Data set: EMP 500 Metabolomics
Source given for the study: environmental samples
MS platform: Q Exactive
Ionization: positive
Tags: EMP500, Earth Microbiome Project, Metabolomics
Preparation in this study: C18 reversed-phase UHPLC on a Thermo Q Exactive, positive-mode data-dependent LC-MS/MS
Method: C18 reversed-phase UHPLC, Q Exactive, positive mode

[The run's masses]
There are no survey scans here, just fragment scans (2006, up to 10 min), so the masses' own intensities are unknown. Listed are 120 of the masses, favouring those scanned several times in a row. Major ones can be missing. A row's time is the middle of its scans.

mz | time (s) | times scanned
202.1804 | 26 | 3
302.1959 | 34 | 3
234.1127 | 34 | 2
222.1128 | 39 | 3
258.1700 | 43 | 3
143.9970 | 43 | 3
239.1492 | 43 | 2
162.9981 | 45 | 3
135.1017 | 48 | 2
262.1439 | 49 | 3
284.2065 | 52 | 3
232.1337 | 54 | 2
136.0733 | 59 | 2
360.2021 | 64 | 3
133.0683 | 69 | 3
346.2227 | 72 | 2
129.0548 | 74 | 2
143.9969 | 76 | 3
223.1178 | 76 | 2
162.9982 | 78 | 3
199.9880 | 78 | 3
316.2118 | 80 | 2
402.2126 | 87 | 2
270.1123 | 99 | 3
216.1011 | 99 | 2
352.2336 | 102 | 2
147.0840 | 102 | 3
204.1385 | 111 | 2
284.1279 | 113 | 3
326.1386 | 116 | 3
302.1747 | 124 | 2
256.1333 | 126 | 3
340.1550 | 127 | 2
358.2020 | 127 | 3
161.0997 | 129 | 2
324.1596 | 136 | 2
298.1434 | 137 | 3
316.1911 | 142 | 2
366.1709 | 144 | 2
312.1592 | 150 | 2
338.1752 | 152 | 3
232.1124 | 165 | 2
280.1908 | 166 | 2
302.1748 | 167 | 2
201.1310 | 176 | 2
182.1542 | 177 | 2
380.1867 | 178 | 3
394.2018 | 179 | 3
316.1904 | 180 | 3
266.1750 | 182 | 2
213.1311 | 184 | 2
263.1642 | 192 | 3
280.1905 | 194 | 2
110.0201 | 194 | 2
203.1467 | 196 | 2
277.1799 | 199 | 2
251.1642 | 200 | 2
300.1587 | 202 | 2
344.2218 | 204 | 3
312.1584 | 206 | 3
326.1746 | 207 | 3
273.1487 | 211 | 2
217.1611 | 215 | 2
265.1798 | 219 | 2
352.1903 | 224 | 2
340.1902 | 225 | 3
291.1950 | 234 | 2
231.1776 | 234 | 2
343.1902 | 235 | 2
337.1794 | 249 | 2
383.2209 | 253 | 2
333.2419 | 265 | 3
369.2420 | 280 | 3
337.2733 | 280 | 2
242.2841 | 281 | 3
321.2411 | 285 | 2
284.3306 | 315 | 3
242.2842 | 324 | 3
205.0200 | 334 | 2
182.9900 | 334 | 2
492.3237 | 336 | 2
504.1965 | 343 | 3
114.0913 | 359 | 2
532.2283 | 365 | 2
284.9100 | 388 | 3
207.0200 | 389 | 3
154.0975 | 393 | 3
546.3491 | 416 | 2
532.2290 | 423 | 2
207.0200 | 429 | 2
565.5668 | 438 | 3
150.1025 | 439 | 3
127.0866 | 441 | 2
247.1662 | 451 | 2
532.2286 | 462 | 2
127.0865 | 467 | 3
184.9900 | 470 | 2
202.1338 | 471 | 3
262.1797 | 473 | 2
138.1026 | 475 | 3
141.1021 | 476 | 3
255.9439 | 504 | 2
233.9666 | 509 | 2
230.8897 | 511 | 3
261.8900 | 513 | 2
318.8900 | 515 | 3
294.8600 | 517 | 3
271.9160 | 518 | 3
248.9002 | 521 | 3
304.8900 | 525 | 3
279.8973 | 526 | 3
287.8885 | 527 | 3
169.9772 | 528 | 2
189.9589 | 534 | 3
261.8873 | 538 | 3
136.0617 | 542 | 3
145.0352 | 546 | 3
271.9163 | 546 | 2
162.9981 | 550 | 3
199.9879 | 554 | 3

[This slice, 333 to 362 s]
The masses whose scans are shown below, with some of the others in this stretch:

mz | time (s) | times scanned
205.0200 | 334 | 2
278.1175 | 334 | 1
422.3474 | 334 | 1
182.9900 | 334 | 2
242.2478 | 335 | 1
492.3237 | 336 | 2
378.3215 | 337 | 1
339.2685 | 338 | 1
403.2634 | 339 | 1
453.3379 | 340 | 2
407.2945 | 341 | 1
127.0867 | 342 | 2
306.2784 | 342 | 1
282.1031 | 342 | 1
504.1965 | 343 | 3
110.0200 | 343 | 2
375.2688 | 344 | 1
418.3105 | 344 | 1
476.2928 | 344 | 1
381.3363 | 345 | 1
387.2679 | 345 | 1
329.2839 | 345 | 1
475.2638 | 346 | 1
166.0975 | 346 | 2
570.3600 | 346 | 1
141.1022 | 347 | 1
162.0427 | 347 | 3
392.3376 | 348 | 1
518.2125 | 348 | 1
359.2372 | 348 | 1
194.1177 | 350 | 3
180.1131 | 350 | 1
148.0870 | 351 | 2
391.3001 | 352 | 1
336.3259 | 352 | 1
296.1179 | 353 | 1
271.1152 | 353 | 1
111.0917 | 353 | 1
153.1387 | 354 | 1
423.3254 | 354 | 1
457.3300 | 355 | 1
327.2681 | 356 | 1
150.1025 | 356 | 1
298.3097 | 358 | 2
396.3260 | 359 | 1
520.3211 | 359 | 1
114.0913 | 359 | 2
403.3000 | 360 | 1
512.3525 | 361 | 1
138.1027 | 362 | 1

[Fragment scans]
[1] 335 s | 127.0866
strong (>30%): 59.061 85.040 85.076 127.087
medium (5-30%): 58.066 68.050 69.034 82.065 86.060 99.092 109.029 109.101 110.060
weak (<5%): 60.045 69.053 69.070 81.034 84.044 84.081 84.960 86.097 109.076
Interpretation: Composition C6H11N2O+; not identified further.
Peak formulas, by exact mass: 127.087 precursor | 110.060 C6H8NO+ (NH3 lost) | 109.076 C6H9N2+ (H2O lost) | 99.092 C5H11N2+ (CO lost) | 86.060 C4H8NO+ (C2H3N lost) | 85.076 C4H9N2+ (C2H2O lost) | 85.040 C3H5N2O+ (C3H6 lost) | 84.081 C5H10N+ (HNCO lost) | 84.044 C4H6NO+ (C2H5N lost) | 82.065 C5H8N+ (CH3NO lost) | 81.034 C5H5O+ (CH6N2 lost) | 69.070 C5H9+ (CH2N2O lost) | 69.034 C4H5O+ (C2H6N2 lost) | 68.050 C4H6N+ (C2H5NO lost) | 60.045 C2H6NO+ (C4H5N lost) | 59.061 C2H7N2+ (C4H4O lost) | 58.066 C3H8N+ (C3H3NO lost)

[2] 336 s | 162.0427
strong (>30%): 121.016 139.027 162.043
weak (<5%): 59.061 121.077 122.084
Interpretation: Probably not a sample metabolite as such: calcium adduct ion, CaC2H10N4O2+.

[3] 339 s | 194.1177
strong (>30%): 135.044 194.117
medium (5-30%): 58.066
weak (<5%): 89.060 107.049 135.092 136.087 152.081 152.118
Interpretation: Likely formula C11H16NO2 ([M]+, ion C11H16NO2+).
Peak formulas, by exact mass: 194.117 precursor | 135.044 C8H7O2+ (C3H9N lost) | 107.049 C7H7O+ (C4H9NO lost) | 58.066 C3H8N+
Candidates for C11H16NO2 [M]+, with the chance of each: (4-carboxyphenyl)methyl-trimethylazanium, C[N+](C)(C)Cc1ccc(C(=O)O)cc1, p=57% | (3-carboxyphenyl)methyl-trimethylazanium, C[N+](C)(C)Cc1cccc(C(=O)O)c1, p=6% | none of these, p=37%

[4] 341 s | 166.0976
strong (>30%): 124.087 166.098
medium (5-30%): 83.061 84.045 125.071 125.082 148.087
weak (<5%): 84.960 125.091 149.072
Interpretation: Likely formula C8H11N3O ([M+H]+, ion C8H12N3O+).
Peak formulas, by exact mass: 166.098 precursor | 149.072 C8H9N2O+ (NH3 lost) | 148.087 C8H10N3+ (H2O lost) | 125.071 C6H9N2O+ (C2H3N lost) | 124.087 C6H10N3+ (C2H2O lost) | 84.045 C4H6NO+ (C4H6N2 lost) | 83.061 C4H7N2+ (C4H5NO lost)
Candidates for C8H11N3O [M+H]+, with the chance of each: N-(2,5-dimethylpyrimidin-4-yl)acetamide, CC(=O)Nc1nc(C)ncc1C (in silico), p=9% | CC(=O)Nc1cnc(C)nc1C (in silico), p=4% | CC(=O)Nc1nc(C)cnc1C (in silico), p=4% | none of these, p=83%

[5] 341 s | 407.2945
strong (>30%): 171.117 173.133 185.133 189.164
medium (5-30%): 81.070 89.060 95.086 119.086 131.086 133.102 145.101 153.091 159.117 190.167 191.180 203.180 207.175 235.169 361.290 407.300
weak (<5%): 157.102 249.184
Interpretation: Composition C28H39O2+; not identified further.
Peak formulas, by exact mass: 407.300 precursor | 361.290 C27H37+ (CH2O2 lost) | 249.184 C16H25O2+ | 235.169 C15H23O2+ | 207.175 C14H23O+ | 203.180 C15H23+ | 191.180 C14H23+ | 189.164 C14H21+ | 185.133 C14H17+ | 173.133 C13H17+ | 171.117 C13H15+ | 159.117 C12H15+ | 157.102 C12H13+ | 153.091 C9H13O2+ | 145.101 C11H13+ | 133.102 C10H13+ | 131.086 C10H11+ | 119.086 C9H11+ | 95.086 C7H11+ | 81.070 C6H9+

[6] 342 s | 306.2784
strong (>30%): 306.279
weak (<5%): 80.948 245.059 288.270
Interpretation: Best ion formula, uncertain: C20H36NO+.

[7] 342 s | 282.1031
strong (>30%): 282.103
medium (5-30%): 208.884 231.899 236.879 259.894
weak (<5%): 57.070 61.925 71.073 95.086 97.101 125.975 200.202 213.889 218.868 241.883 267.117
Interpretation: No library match. No formula scored well. Small ions: 57.070 C4H9+.

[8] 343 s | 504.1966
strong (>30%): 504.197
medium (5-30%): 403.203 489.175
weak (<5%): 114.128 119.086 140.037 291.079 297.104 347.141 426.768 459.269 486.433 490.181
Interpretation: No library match. No formula scored well. Small ions: 119.086 C9H11+, 114.128 C7H16N+.

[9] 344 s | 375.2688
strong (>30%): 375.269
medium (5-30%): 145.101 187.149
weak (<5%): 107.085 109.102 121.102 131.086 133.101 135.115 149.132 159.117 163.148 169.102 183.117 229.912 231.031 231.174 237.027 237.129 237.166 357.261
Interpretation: Best ion formula, uncertain: C27H35O+.
Peak formulas, by exact mass: 375.269 precursor | 237.166 C18H21+ | 237.129 C17H17O+ | 231.174 C16H23O+ | 187.149 C14H19+ | 183.117 C14H15+ | 169.102 C13H13+ | 163.148 C12H19+ | 159.117 C12H15+ | 149.132 C11H17+ | 145.101 C11H13+ | 133.101 C10H13+ | 131.086 C10H11+ | 121.102 C9H13+ | 109.102 C8H13+ | 107.085 C8H11+

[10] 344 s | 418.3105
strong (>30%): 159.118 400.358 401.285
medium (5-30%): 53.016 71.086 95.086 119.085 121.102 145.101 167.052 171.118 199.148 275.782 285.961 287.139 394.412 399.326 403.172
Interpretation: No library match. No formula scored well. Mass differences fit NH3 to 401.285. Small ions: 159.118 C12H15+, 145.101 C11H13+, 121.102 C9H13+, 119.085 C9H11+, 95.086 C7H11+, 71.086 C5H11+.

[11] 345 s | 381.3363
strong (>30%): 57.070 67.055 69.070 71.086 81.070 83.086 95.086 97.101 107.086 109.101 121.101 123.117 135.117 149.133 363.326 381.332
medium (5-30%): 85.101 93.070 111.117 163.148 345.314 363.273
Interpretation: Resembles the [M+H]+ spectrum of FA 22:1 (m/z 339.3258); the precursor differs by +C2H2O. That gives C24H44O3 ([M+H]+). The scaffold is a hypothesis.
Peak formulas, by exact mass: 363.326 C24H43O2+ (H2O lost) | 345.314 C24H41O+ (2 H2O lost) | 163.148 C12H19+ | 149.133 C11H17+ | 135.117 C10H15+ | 123.117 C9H15+ | 121.101 C9H13+ | 111.117 C8H15+ | 109.101 C8H13+ | 107.086 C8H11+ | 97.101 C7H13+ | 95.086 C7H11+ | 93.070 C7H9+ | 85.101 C6H13+ | 83.086 C6H11+ | 81.070 C6H9+ | 71.086 C5H11+ | 69.070 C5H9+ | 67.055 C5H7+ | 57.070 C4H9+

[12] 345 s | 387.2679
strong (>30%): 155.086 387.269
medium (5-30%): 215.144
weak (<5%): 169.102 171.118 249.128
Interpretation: Best ion formula, uncertain: C28H35O+.
Peak formulas, by exact mass: 387.269 precursor | 249.128 C18H17O+ | 215.144 C15H19O+ | 169.102 C13H13+ | 155.086 C12H11+

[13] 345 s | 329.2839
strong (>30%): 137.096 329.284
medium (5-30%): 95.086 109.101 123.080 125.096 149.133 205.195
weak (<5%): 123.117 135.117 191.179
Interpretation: Composition C23H37O+; not identified further.
Peak formulas, by exact mass: 329.284 precursor | 205.195 C15H25+ | 191.179 C14H23+ | 149.133 C11H17+ | 137.096 C9H13O+ | 135.117 C10H15+ | 125.096 C8H13O+ | 123.117 C9H15+ | 123.080 C8H11O+ | 109.101 C8H13+ | 95.086 C7H11+

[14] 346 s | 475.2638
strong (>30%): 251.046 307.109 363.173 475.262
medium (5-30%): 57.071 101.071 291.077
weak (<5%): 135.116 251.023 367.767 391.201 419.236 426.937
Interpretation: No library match. No formula scored well. Small ions: 135.116 C10H15+, 101.071 C4H9N2O+, 57.071 C4H9+.

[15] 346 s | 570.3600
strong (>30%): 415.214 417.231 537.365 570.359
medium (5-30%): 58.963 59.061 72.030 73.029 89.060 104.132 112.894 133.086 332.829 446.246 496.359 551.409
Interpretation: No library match. No formula scored well. Mass differences fit C2H2O3 to 496.359. Small ions: 89.060 C4H9O2+, 73.029 C3H5O2+, 59.061 C2H7N2+. Possible markers: 89.060 (polyethylene glycol unit).

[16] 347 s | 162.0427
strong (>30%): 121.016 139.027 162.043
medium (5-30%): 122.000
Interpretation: Probably not a sample metabolite as such: calcium adduct ion, CaC2H10N4O2+.

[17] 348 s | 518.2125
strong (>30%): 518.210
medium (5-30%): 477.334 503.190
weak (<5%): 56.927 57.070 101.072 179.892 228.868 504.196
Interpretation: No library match. No formula scored well. Small ions: 101.072 C4H9N2O+, 57.070 C4H9+.

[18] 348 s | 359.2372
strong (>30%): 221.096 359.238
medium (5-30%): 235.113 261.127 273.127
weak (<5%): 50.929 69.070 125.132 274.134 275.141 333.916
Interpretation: Precursor ion composition C26H31O+; no structure assigned.
Peak formulas, by exact mass: 359.238 precursor | 273.127 C20H17O+ (C6H14 lost) | 261.127 C19H17O+ (C7H14 lost) | 235.113 C17H15O+ | 221.096 C16H13O+ | 125.132 C9H17+ | 69.070 C5H9+

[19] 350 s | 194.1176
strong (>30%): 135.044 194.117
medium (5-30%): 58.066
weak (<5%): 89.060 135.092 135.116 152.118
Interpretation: Composition C11H16NO2+; not identified further.
Peak formulas, by exact mass: 194.117 precursor | 135.116 C10H15+ (CHNO2 lost) | 135.044 C8H7O2+ (C3H9N lost) | 58.066 C3H8N+
Candidates for C11H16NO2 [M]+, with the chance of each: (4-carboxyphenyl)methyl-trimethylazanium, C[N+](C)(C)Cc1ccc(C(=O)O)cc1, p=41% | none of these, p=59%

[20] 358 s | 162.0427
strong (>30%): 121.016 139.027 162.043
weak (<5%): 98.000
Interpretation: Probably not a sample metabolite as such: calcium adduct ion, CaC2H10N4O2+.

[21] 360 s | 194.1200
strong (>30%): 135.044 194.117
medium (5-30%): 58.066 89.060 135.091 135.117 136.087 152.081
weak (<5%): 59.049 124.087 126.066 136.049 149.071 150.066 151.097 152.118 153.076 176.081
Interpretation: Likely formula C11H15NO2 ([M+H]+, ion C11H16NO2+).
Peak formulas, by exact mass: 194.117 precursor | 135.117 C10H15+ (CHNO2 lost) | 135.044 C8H7O2+ (C3H9N lost) | 58.066 C3H8N+

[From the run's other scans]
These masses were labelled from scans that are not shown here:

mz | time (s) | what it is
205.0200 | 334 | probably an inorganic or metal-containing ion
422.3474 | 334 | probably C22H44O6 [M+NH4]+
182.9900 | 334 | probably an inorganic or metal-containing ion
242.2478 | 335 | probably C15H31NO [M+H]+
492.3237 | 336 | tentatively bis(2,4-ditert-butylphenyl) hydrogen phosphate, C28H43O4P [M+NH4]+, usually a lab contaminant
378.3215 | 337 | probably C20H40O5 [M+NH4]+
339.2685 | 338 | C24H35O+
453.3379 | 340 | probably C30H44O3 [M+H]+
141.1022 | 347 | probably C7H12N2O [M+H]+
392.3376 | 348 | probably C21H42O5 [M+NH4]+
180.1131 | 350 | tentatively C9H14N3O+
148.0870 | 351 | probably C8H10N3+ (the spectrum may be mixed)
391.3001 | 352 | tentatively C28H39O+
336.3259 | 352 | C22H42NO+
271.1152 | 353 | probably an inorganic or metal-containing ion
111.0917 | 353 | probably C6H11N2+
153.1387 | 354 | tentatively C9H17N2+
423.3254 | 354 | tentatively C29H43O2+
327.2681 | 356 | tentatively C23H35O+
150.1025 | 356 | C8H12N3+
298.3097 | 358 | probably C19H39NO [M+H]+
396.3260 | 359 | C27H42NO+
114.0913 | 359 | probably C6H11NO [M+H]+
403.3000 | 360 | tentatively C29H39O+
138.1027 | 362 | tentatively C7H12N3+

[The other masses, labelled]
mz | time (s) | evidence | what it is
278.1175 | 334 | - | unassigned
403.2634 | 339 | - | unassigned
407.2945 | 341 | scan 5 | C28H39O2+
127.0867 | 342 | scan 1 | C6H11N2O+
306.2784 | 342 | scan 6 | tentatively C20H36NO+
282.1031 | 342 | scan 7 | unassigned
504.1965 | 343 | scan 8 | unassigned
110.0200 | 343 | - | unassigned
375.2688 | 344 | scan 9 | tentatively C27H35O+
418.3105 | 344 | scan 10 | unassigned
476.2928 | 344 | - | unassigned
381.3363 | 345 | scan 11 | probably C24H44O3 [M+H]+
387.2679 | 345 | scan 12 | tentatively C28H35O+
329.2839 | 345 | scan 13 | C23H37O+
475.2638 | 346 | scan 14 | unassigned
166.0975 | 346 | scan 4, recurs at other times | probably C8H11N3O [M+H]+ (perhaps background, or a peak's tail)
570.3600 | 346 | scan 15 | unassigned
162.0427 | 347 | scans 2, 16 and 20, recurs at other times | probably a calcium adduct ion (perhaps background, or a peak's tail)
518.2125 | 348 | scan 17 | unassigned
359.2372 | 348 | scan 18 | C26H31O+
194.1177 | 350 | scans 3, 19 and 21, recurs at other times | probably C11H16NO2 [M]+ (perhaps background, or a peak's tail)
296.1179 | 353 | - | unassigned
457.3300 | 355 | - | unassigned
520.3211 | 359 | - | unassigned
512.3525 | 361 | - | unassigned